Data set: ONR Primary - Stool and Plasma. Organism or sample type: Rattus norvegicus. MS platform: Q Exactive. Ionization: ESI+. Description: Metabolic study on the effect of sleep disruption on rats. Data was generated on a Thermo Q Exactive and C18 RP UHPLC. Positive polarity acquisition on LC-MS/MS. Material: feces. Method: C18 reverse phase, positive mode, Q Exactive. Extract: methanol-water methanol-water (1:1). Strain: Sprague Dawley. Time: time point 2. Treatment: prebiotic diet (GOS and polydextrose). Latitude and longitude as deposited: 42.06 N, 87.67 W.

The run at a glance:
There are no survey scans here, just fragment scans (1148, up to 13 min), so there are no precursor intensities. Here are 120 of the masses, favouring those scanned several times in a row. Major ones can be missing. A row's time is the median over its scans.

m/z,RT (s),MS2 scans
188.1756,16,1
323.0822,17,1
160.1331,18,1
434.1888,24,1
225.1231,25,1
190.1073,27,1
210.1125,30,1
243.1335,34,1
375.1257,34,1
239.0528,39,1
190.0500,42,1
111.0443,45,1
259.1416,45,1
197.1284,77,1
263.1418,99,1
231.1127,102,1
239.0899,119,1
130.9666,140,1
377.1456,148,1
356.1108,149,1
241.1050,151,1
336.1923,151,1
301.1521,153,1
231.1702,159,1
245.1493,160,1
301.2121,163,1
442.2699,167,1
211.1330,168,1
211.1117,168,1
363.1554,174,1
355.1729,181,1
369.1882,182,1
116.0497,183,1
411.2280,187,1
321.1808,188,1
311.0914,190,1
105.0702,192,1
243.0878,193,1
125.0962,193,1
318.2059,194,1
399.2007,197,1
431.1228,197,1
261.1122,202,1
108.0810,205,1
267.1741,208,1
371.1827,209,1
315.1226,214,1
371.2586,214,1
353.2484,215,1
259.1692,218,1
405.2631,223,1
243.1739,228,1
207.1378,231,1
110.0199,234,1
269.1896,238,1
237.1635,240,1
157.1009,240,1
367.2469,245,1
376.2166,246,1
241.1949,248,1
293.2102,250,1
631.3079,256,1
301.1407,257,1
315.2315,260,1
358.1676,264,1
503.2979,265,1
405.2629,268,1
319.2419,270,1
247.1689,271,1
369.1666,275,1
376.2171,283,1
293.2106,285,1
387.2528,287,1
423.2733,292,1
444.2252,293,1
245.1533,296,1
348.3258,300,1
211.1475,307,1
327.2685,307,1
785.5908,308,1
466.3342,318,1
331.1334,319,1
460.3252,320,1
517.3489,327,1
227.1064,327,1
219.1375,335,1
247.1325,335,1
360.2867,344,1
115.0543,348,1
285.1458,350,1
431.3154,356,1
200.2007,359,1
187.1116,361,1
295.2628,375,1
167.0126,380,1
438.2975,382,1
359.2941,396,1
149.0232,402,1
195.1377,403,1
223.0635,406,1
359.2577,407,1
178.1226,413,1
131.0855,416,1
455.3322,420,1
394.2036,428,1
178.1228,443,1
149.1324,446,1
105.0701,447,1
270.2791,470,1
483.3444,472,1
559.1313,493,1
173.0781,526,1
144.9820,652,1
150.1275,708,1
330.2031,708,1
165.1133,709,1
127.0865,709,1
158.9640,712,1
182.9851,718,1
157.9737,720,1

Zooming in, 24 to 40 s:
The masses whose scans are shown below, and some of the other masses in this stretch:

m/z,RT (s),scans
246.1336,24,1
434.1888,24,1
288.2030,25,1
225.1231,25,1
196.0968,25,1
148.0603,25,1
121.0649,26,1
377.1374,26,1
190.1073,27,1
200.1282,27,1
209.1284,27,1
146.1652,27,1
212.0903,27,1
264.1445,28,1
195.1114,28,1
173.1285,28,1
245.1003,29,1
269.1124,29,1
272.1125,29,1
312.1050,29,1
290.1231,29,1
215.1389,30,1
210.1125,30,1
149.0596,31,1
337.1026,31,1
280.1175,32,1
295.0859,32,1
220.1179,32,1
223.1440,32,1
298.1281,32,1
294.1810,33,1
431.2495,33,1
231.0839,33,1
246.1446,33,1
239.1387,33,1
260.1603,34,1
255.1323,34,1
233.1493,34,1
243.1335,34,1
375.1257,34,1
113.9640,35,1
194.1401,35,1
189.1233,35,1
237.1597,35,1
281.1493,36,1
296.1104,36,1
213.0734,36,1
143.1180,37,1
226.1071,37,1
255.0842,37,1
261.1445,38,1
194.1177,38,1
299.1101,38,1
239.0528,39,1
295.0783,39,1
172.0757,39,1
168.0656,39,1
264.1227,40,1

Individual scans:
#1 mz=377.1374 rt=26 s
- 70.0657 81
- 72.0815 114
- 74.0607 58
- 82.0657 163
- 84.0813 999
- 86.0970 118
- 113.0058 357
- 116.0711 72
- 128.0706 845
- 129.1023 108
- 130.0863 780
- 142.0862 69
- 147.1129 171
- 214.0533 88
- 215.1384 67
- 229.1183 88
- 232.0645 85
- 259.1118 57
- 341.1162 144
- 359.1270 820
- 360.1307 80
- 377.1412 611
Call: Losses from the precursor: H2O to 359.1270, 2 H2O to 341.1162. Formula candidates: C15H25N2O7S+, score 0.75; C18H22ClN4O3+, score 0.15. The first would be C15H24N2O7S as [M+H]+. Under C15H25N2O7S+: assigned product ions: 359.1270 C15H23N2O6S+, 341.1162 C15H21N2O5S+, 259.1118 C11H19N2O3S+, 232.0645 C9H14NO4S+, 229.1183 C10H17N2O4+, 215.1384 C10H19N2O3+, 214.0533 C9H12NO3S+, 147.1129 C6H15N2O2+, 142.0862 C7H12NO2+, 130.0863 C6H12NO2+, 129.1023 C6H13N2O+, 128.0706 C6H10NO2+, 116.0711 C5H10NO2+, 113.0058 C5H5OS+, 86.0970 C5H12N+, 84.0813 C5H10N+, 82.0657 C5H8N+, 74.0607 C3H8NO+, 72.0815 C4H10N+, 70.0657 C4H8N+.

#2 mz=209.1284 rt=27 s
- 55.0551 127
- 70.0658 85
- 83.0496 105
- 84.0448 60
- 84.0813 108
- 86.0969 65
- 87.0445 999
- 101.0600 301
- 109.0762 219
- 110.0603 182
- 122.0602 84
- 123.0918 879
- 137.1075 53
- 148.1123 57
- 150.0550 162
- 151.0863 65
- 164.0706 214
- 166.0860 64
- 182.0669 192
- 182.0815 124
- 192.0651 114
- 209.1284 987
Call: Tentative composition C11H17N2O2+.
Peak formulas, by exact mass: m/z 209.1284 C11H17N2O2+ precursor; m/z 166.0860 C9H12NO2+ (loss of C2H5N); m/z 164.0706 C9H10NO2+ (loss of C2H7N); m/z 151.0863 C8H11N2O+ (loss of C3H6O); m/z 150.0550 C8H8NO2+ (loss of C3H9N); m/z 148.1123 C10H14N+ (loss of CH3NO2); m/z 137.1075 C8H13N2+ (loss of C3H4O2); m/z 123.0918 C7H11N2+ (loss of C4H6O2); m/z 122.0602 C7H8NO+ (loss of C4H9NO); m/z 110.0603 C6H8NO+ (loss of C5H9NO); m/z 109.0762 C6H9N2+; m/z 101.0600 C5H9O2+; m/z 87.0445 C4H7O2+; m/z 86.0969 C5H12N+; m/z 84.0813 C5H10N+; m/z 84.0448 C4H6NO+; m/z 83.0496 C5H7O+; m/z 70.0658 C4H8N+; m/z 55.0551 C4H7+

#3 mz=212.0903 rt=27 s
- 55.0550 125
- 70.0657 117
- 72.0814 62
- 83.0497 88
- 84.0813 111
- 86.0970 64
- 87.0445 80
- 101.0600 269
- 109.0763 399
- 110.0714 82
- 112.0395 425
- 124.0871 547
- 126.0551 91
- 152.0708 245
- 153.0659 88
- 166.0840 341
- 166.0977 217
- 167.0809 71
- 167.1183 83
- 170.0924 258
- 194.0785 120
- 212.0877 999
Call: Losses from the precursor: CH2O2 to 166.0840. Small ions: 170.0924 C7H12N3O2+, 166.0977 C8H12N3O+, 153.0659 C7H9N2O2+, 152.0708 C8H10NO2+, 126.0551 C6H8NO2+, 112.0395 C5H6NO2+, 110.0714 C5H8N3+, 109.0763 C6H9N2+, 101.0600 C5H9O2+, 87.0445 C4H7O2+, 86.0970 C5H12N+, 84.0813 C5H10N+, 83.0497 C5H7O+, 72.0814 C4H10N+, 70.0657 C4H8N+.

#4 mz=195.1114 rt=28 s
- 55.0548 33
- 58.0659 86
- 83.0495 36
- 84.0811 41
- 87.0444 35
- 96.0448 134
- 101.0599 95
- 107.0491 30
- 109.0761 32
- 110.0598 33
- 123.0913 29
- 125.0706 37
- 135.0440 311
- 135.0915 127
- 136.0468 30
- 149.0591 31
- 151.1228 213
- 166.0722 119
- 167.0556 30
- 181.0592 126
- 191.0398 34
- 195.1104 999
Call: Losses from the precursor: CO2 to 151.1228, C2H4O2 to 135.0915. Small ions: 166.0722 C6H8N5O+, 151.1228 C9H15N2+, 135.0915 C8H11N2+, 125.0706 C6H9N2O+, 123.0913 C7H11N2+, 110.0598 C6H8NO+, 109.0761 C6H9N2+, 107.0491 C7H7O+, 101.0599 C5H9O2+, 96.0448 C5H6NO+, 87.0444 C4H7O2+, 84.0811 C5H10N+, 83.0495 C5H7O+, 55.0548 C4H7+.

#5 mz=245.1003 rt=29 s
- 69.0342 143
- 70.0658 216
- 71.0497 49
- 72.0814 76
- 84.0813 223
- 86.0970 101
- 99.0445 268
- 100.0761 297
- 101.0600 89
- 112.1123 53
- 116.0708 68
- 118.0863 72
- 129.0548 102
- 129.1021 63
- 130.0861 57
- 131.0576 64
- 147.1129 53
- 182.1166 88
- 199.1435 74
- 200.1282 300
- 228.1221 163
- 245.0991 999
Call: Small ions: 129.1021 C6H13N2O+, 129.0548 C6H9O3+, 116.0708 C5H10NO2+, 101.0600 C5H9O2+, 100.0761 C5H10NO+, 86.0970 C5H12N+, 84.0813 C5H10N+, 72.0814 C4H10N+, 71.0497 C4H7O+, 70.0658 C4H8N+, 69.0342 C4H5O+.

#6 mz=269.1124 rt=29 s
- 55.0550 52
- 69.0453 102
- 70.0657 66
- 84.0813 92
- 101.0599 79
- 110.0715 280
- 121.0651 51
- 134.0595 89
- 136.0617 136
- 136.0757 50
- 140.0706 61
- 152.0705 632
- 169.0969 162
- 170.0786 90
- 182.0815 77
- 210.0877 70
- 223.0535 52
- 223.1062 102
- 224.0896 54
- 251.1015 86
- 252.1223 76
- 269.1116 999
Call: Losses from the precursor: H2O to 251.1015, CH2O2 to 223.1062. Small ions: 152.0705 C8H10NO2+, 140.0706 C7H10NO2+, 136.0757 C8H10NO+, 136.0617 C5H6N5+, 121.0651 C8H9O+, 110.0715 C5H8N3+, 101.0599 C5H9O2+, 84.0813 C5H10N+, 70.0657 C4H8N+, 69.0453 C3H5N2+.

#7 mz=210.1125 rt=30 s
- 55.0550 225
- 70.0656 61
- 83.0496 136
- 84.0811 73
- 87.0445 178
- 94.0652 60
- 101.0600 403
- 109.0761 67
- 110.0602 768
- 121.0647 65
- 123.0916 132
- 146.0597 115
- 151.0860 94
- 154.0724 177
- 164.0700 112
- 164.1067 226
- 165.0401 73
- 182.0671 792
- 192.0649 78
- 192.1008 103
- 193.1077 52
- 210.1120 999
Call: C11H16NO3+; most likely C11H15NO3 as [M+H]+. No structure assigned.
Peak formulas, by exact mass: m/z 210.1120 C11H16NO3+ precursor; m/z 164.1067 C10H14NO+ (loss of CH2O2); m/z 164.0700 C9H10NO2+ (loss of C2H6O); m/z 146.0597 C9H8NO+; m/z 121.0647 C8H9O+ (loss of C3H7NO2); m/z 110.0602 C6H8NO+; m/z 101.0600 C5H9O2+; m/z 94.0652 C6H8N+; m/z 87.0445 C4H7O2+; m/z 84.0811 C5H10N+; m/z 83.0496 C5H7O+; m/z 70.0656 C4H8N+; m/z 55.0550 C4H7+

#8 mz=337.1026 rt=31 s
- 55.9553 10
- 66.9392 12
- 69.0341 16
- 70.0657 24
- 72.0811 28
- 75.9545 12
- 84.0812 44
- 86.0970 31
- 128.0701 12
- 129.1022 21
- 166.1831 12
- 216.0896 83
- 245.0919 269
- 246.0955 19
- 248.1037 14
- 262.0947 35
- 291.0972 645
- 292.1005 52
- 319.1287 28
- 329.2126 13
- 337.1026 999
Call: Tentative composition C15H17N2O7+.
Peak formulas, by exact mass: m/z 337.1026 C15H17N2O7+ precursor; m/z 291.0972 C14H15N2O5+ (loss of CH2O2); m/z 245.0919 C13H13N2O3+ (loss of C2H4O4); m/z 216.0896 C12H12N2O2+•; m/z 86.0970 C5H12N+; m/z 84.0812 C5H10N+; m/z 72.0811 C4H10N+

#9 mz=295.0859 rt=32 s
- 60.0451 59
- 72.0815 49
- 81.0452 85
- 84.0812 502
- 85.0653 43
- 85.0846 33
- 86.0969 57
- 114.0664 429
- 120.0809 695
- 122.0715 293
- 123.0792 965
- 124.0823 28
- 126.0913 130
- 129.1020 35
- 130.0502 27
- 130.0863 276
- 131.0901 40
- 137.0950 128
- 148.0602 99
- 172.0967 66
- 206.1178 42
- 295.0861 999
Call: Tentative composition C12H15N4O3S+.
Peak formulas, by exact mass: m/z 295.0861 C12H15N4O3S+ precursor; m/z 137.0950 C7H11N3+•; m/z 130.0863 C6H12NO2+; m/z 126.0913 C7H12NO+; m/z 123.0792 C6H9N3+•; m/z 122.0715 C6H8N3+; m/z 120.0809 C8H10N+; m/z 114.0664 C4H8N3O+; m/z 85.0653 C5H9O+; m/z 84.0812 C5H10N+; m/z 81.0452 C4H5N2+; m/z 72.0815 C4H10N+; m/z 60.0451 C2H6NO+
Possible structures for C12H14N4O3S [M+H]+ (probability): Cc1ncc(Cn2c(C)c(CC(=O)O)sc2=O)c(N)n1 (in silico): 13%; other: 87%

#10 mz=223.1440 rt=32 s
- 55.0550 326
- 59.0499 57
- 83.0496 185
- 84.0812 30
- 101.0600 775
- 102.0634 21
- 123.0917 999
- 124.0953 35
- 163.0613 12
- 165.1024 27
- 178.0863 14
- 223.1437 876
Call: Tentative composition C12H19N2O2+.
Peak formulas, by exact mass: m/z 223.1437 C12H19N2O2+ precursor; m/z 123.0917 C7H11N2+; m/z 101.0600 C5H9O2+; m/z 83.0496 C5H7O+; m/z 59.0499 C3H7O+; m/z 55.0550 C4H7+

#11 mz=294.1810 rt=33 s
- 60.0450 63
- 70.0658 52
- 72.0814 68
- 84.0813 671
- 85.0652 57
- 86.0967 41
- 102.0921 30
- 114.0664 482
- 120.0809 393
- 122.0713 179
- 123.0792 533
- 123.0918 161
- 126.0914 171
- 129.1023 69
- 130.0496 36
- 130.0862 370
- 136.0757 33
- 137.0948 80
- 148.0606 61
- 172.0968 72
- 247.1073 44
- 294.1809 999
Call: C15H24N3O3+; most likely C15H23N3O3 as [M+H]+. No structure assigned. Class: Carboxylic acids and derivatives.
Peak formulas, by exact mass: m/z 294.1809 C15H24N3O3+ precursor; m/z 172.0968 C8H14NO3+; m/z 137.0948 C7H11N3+•; m/z 136.0757 C8H10NO+; m/z 130.0862 C6H12NO2+; m/z 130.0496 C5H8NO3+; m/z 129.1023 C6H13N2O+; m/z 126.0914 C7H12NO+; m/z 123.0918 C7H11N2+; m/z 123.0792 C6H9N3+•; m/z 122.0713 C6H8N3+; m/z 120.0809 C8H10N+; m/z 114.0664 C4H8N3O+; m/z 102.0921 C5H12NO+; m/z 86.0967 C5H12N+; m/z 85.0652 C5H9O+; m/z 84.0813 C5H10N+; m/z 72.0814 C4H10N+; m/z 70.0658 C4H8N+; m/z 60.0450 C2H6NO+
Possible structures for C15H23N3O3 [M+H]+ (probability): phenylalanyllysine, NCCCCC(NC(=O)C(N)Cc1ccccc1)C(=O)O: 14%; Lysylphenylalanine, NCCCCC(N)C(=O)NC(Cc1ccccc1)C(=O)O: 4%; other: 82%

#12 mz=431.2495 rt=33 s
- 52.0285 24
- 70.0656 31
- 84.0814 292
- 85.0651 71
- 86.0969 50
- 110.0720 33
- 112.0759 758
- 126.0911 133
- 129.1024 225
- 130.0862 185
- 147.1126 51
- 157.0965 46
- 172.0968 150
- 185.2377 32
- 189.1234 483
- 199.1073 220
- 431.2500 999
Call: Tentative composition C19H35N4O7+. The call may need more than this one scan.
Peak formulas, by exact mass: m/z 431.2500 C19H35N4O7+ precursor; m/z 199.1073 C9H15N2O3+; m/z 189.1234 C8H17N2O3+; m/z 172.0968 C8H14NO3+; m/z 157.0965 C7H13N2O2+; m/z 147.1126 C6H15N2O2+; m/z 130.0862 C6H12NO2+; m/z 129.1024 C6H13N2O+; m/z 126.0911 C7H12NO+; m/z 112.0759 C6H10NO+; m/z 110.0720 C5H8N3+; m/z 86.0969 C5H12N+; m/z 85.0651 C5H9O+; m/z 84.0814 C5H10N+; m/z 70.0656 C4H8N+

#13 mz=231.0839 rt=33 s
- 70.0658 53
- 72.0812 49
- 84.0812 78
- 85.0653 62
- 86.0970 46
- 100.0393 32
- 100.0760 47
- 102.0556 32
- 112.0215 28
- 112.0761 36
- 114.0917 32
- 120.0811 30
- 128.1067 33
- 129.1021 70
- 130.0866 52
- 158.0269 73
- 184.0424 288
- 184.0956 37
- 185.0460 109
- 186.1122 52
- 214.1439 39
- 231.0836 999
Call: Small ions: 112.0761 C6H10NO+, 102.0556 C4H8NO2+, 100.0760 C5H10NO+, 100.0393 C4H6NO2+, 85.0653 C5H9O+, 84.0812 C5H10N+, 72.0812 C4H10N+.

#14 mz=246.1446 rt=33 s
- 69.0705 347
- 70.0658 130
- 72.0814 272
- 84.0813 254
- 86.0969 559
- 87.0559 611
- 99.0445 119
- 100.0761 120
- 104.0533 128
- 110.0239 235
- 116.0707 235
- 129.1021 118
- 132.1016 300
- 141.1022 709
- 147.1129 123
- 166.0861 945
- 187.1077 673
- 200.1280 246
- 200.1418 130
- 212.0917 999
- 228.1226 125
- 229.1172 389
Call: C10H20N3O4+; most likely C10H19N3O4 as [M+H]+. No structure assigned.
Peak formulas, by exact mass: m/z 187.1077 C8H15N2O3+ (loss of C2H5NO); m/z 166.0861 C9H12NO2+; m/z 147.1129 C6H15N2O2+ (loss of C4H5NO2); m/z 141.1022 C7H13N2O+; m/z 132.1016 C6H14NO2+; m/z 129.1021 C6H13N2O+; m/z 116.0707 C5H10NO2+; m/z 110.0239 C5H4NO2+; m/z 100.0761 C5H10NO+; m/z 99.0445 C5H7O2+; m/z 87.0559 C3H7N2O+; m/z 86.0969 C5H12N+; m/z 84.0813 C5H10N+; m/z 72.0814 C4H10N+; m/z 70.0658 C4H8N+; m/z 69.0705 C5H9+
Possible structures for C10H19N3O4 [M+H]+ (probability): Asparaginyl-Isoleucine, CCC(C)C(NC(=O)C(N)CC(N)=O)C(=O)O: 18%; Asn-Leu, CC(C)CC(NC(=O)C(N)CC(N)=O)C(=O)O: 4%; other: 78%

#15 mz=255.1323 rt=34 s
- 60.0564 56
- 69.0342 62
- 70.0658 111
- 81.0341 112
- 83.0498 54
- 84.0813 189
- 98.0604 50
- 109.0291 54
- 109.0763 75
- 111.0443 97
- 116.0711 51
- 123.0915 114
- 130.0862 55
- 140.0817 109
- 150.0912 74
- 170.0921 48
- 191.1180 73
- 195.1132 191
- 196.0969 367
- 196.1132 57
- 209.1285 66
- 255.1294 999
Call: Losses from the precursor: C5H8O4 to 123.0915. Small ions: 150.0912 C9H12NO+, 130.0862 C6H12NO2+, 123.0915 C7H11N2+, 116.0711 C5H10NO2+, 111.0443 C6H7O2+, 109.0763 C6H9N2+, 98.0604 C5H8NO+, 84.0813 C5H10N+, 83.0498 C5H7O+, 70.0658 C4H8N+.

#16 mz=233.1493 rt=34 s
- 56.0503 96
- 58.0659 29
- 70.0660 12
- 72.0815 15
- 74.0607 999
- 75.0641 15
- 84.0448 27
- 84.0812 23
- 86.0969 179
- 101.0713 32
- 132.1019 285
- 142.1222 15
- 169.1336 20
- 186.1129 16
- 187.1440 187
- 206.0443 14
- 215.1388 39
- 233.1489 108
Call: C10H21N2O4+; most likely C10H20N2O4 as [M+H]+. No structure assigned. Class: Carboxylic acids and derivatives.
Peak formulas, by exact mass: m/z 233.1489 C10H21N2O4+ precursor; m/z 187.1440 C9H19N2O2+ (loss of CH2O2); m/z 132.1019 C6H14NO2+; m/z 86.0969 C5H12N+; m/z 74.0607 C3H8NO+; m/z 56.0503 C3H6N+

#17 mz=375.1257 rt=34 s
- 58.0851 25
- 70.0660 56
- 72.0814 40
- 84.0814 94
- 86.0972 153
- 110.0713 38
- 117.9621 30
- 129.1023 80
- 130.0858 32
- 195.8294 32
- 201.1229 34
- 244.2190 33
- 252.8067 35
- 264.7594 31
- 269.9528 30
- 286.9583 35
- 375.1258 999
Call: Small ions: 129.1023 C6H13N2O+, 110.0713 C5H8N3+, 84.0814 C5H10N+, 72.0814 C4H10N+.

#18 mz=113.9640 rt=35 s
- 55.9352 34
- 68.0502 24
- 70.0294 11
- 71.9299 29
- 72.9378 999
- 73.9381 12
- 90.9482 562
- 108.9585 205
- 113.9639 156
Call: Likely iron adduct ion: FeC2H4NO+.

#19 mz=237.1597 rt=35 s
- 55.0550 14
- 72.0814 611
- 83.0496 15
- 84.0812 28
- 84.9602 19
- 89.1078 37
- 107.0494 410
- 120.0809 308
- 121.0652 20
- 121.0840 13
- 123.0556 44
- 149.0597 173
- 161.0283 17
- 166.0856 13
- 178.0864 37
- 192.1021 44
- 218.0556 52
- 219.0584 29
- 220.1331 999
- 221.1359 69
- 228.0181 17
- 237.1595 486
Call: Tentatively N-(4-aminobutyl)-3-(4-hydroxyphenyl)propanimidic acid, NCCCCNC(=O)CCc1ccc(O)cc1 (C13H20N2O2, [M+H]+).
Peak formulas, by exact mass: m/z 237.1595 C13H21N2O2+ precursor; m/z 220.1331 C13H18NO2+ (loss of NH3); m/z 192.1021 C11H14NO2+ (loss of C2H7N); m/z 149.0597 C9H9O2+ (loss of C4H12N2); m/z 123.0556 C6H7N2O+; m/z 120.0809 C8H10N+; m/z 107.0494 C7H7O+; m/z 72.0814 C4H10N+
Possible structures for C13H20N2O2 [M+H]+ (probability): N-(4-aminobutyl)-3-(4-hydroxyphenyl)propanimidic acid, NCCCCNC(=O)CCc1ccc(O)cc1: 62%; N-(4-aminobutyl)-3-(2-hydroxyphenyl)propanamide, NCCCCNC(=O)CCc1ccccc1O: 4%; other: 34%

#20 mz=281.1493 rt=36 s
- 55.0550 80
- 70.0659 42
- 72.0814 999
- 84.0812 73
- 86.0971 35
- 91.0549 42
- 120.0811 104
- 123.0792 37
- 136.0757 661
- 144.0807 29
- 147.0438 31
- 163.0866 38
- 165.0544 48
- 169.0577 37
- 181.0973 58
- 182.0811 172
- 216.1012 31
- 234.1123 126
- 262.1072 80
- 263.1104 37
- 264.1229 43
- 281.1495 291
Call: Tentatively Val-Tyr, CC(C)C(N)C(=O)NC(Cc1ccc(O)cc1)C(=O)O or a related isomer (C14H20N2O4, [M+H]+). Class: Carboxylic acids and derivatives.
Peak formulas, by exact mass: m/z 281.1495 C14H21N2O4+ precursor; m/z 264.1229 C14H18NO4+ (loss of NH3); m/z 234.1123 C13H16NO3+ (loss of CH5NO); m/z 182.0811 C9H12NO3+ (loss of C5H9NO); m/z 181.0973 C9H13N2O2+; m/z 165.0544 C9H9O3+; m/z 136.0757 C8H10NO+; m/z 120.0811 C8H10N+; m/z 91.0549 C7H7+; m/z 84.0812 C5H10N+; m/z 72.0814 C4H10N+; m/z 70.0659 C4H8N+; m/z 55.0550 C4H7+

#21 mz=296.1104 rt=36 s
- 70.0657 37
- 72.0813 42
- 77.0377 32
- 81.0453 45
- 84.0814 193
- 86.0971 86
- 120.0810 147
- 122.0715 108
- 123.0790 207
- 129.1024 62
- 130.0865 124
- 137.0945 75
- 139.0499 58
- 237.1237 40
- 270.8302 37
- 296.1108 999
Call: Tentative composition C12H19NNaO6+. This ion alone may not settle the call.
Peak formulas, by exact mass: m/z 296.1108 C12H19NNaO6+ precursor; m/z 137.0945 C7H14NaO+; m/z 130.0865 C6H12NO2+; m/z 123.0790 C6H12NaO+; m/z 120.0810 C8H10N+; m/z 86.0971 C5H12N+; m/z 84.0814 C5H10N+; m/z 77.0377 C6H5+; m/z 72.0813 C4H10N+; m/z 70.0657 C4H8N+

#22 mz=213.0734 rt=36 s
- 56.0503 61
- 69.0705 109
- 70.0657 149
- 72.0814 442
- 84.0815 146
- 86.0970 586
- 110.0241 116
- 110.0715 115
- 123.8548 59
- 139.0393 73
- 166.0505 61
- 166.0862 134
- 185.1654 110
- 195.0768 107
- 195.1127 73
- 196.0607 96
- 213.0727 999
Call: Small ions: 139.0393 C7H7O3+, 110.0715 C5H8N3+, 70.0657 C4H8N+, 69.0705 C5H9+.

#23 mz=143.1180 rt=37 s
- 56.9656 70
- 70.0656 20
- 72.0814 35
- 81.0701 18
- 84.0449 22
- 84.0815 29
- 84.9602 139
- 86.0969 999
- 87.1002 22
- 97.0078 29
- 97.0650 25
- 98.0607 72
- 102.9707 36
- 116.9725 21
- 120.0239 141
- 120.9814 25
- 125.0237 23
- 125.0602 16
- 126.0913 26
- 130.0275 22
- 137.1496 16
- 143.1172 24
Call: C7H15N2O+; most likely C7H14N2O as [M+H]+. No structure assigned.
Peak formulas, by exact mass: m/z 143.1172 C7H15N2O+ precursor; m/z 98.0607 C5H8NO+ (loss of C2H7N); m/z 86.0969 C5H12N+ (loss of C2H3NO)

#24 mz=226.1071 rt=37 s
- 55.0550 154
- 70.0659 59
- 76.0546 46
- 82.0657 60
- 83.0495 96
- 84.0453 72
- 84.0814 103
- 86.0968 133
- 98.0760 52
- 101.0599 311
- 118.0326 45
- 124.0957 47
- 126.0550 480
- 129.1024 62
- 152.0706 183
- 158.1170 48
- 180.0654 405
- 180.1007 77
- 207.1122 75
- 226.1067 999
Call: C11H16NO4+; most likely C11H15NO4 as [M+H]+. No structure assigned.
Peak formulas, by exact mass: m/z 226.1067 C11H16NO4+ precursor; m/z 180.0654 C9H10NO3+ (loss of C2H6O); m/z 152.0706 C8H10NO2+ (loss of C3H6O2); m/z 126.0550 C6H8NO2+; m/z 101.0599 C5H9O2+; m/z 86.0968 C5H12N+; m/z 84.0814 C5H10N+; m/z 84.0453 C4H6NO+; m/z 83.0495 C5H7O+; m/z 82.0657 C5H8N+; m/z 70.0659 C4H8N+; m/z 55.0550 C4H7+

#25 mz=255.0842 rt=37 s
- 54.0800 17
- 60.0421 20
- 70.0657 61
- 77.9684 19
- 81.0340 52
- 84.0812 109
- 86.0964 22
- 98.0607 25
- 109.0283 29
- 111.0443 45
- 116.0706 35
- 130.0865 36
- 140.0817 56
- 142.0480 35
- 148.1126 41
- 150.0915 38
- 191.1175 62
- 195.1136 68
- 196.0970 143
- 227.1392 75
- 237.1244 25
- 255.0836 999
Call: Small ions: 150.0915 C9H12NO+, 140.0817 C6H10N3O+, 116.0706 C5H10NO2+, 111.0443 C6H7O2+, 109.0283 C6H5O2+, 98.0607 C5H8NO+, 84.0812 C5H10N+, 81.0340 C5H5O+, 70.0657 C4H8N+.

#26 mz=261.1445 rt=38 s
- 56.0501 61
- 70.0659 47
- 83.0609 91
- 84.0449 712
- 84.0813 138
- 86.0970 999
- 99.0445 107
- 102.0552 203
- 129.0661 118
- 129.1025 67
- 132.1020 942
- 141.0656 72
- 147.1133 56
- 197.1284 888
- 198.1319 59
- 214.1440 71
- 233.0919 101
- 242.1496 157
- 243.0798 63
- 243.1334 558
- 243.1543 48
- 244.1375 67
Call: C11H21N2O5+; most likely C11H20N2O5 as [M+H]+. No structure assigned. Class: Carboxylic acids and derivatives.
Peak formulas, by exact mass: m/z 243.1334 C11H19N2O4+ (loss of H2O); m/z 197.1284 C10H17N2O2+ (loss of CH2O2 + H2O); m/z 147.1133 C6H15N2O2+; m/z 141.0656 C6H9N2O2+; m/z 132.1020 C6H14NO2+; m/z 129.1025 C6H13N2O+; m/z 129.0661 C5H9N2O2+; m/z 102.0552 C4H8NO2+; m/z 99.0445 C5H7O2+; m/z 86.0970 C5H12N+; m/z 84.0813 C5H10N+; m/z 84.0449 C4H6NO+; m/z 83.0609 C4H7N2+; m/z 70.0659 C4H8N+; m/z 56.0501 C3H6N+
Possible structures for C11H20N2O5 [M+H]+ (probability): glutamylisoleucine, CCC(C)C(NC(=O)C(N)CCC(=O)O)C(=O)O: 43%; Glu-Leu, CC(C)CC(NC(=O)C(N)CCC(=O)O)C(=O)O: 3%; gamma-Glu-Ile, CCC(C)C(NC(=O)CCC(N)C(=O)O)C(=O)O: 3%; other: 51%

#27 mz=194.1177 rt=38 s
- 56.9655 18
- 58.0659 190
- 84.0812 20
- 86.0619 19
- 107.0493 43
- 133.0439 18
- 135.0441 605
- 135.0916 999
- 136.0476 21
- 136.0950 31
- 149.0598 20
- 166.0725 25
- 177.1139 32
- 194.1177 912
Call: Tentative composition C11H16NO2+.

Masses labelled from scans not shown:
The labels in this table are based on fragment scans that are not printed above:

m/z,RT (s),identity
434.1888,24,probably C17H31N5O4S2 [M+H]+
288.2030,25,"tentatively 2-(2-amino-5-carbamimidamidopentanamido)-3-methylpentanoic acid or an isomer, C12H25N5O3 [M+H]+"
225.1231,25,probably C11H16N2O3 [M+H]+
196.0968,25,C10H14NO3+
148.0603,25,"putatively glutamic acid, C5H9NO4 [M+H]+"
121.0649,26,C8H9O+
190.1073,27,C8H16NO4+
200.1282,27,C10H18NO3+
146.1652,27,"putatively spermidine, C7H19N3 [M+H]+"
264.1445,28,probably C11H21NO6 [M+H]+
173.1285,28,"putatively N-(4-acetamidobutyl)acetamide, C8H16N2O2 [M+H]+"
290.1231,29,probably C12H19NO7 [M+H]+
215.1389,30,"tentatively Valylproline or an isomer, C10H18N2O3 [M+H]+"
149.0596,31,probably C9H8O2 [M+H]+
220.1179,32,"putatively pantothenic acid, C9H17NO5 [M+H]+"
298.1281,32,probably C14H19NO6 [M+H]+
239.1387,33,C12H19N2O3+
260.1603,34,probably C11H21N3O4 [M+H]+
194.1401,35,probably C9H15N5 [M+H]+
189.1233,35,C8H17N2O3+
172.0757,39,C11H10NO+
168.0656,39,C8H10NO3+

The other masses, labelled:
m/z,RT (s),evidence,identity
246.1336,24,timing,probably [M+H-H2O]+ of the molecule that gives 264.1445 (C11H21NO6)
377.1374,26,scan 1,no label
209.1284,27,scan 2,tentatively C11H17N2O2+
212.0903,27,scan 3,no label
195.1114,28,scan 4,no label
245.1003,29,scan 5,no label
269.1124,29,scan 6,no label
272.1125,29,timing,probably [M+H-H2O]+ of the molecule that gives 290.1231 (C12H19NO7)
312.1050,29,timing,probably [M+Na]+ of the molecule that gives 290.1231 (C12H19NO7)
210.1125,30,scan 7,probably C11H15NO3 [M+H]+
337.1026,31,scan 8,tentatively C15H17N2O7+
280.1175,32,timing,probably [M+H-H2O]+ of the molecule that gives 298.1281 (C14H19NO6)
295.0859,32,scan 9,tentatively C12H15N4O3S+
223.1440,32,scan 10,tentatively C12H19N2O2+
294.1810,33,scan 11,probably C15H23N3O3 [M+H]+
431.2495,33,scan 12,tentatively C19H35N4O7+
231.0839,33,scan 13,no label
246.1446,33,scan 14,probably C10H19N3O4 [M+H]+
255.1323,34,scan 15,no label
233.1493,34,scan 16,probably C10H20N2O4 [M+H]+
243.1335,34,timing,probably [M+H-H2O]+ of the molecule that gives 261.1445 (C11H20N2O5)
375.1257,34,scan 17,no label
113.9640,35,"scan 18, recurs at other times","probably an iron adduct ion (perhaps background, or a peak's tail)"
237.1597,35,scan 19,"tentatively N-(4-aminobutyl)-3-(4-hydroxyphenyl)propanimidic acid, C13H20N2O2 [M+H]+"
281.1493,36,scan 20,"tentatively Val-Tyr or an isomer, C14H20N2O4 [M+H]+"
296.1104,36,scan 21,tentatively C12H19NNaO6+
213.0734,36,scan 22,no label
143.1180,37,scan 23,probably C7H14N2O [M+H]+
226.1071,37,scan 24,probably C11H15NO4 [M+H]+
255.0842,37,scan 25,no label
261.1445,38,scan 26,probably C11H20N2O5 [M+H]+
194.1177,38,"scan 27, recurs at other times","tentatively C11H16NO2+ (perhaps background, or a peak's tail)"
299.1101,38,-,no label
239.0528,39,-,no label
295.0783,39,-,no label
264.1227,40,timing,probably [M+H-NH3]+ of the molecule that gives 281.1493 (tentatively Val-Tyr or an isomer)

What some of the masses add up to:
- At 28 s, 2 masses probably come from one molecule, C11H21NO6: 264.1445 [M+H]+ and 246.1336 [M+H-H2O]+.
- At 29 s, 3 masses probably come from one molecule, C12H19NO7: 290.1231 [M+H]+, 312.1050 [M+Na]+ and 272.1125 [M+H-H2O]+.
- At 32 s, 2 masses probably come from one molecule, C14H19NO6: 298.1281 [M+H]+ and 280.1175 [M+H-H2O]+.
- At 36 s, 2 masses probably come from one molecule, tentatively Val-Tyr or an isomer (C14H20N2O4): 281.1493 [M+H]+ and 264.1227 [M+H-NH3]+.
- At 38 s, 2 masses probably come from one molecule, C11H20N2O5: 261.1445 [M+H]+ and 243.1335 [M+H-H2O]+.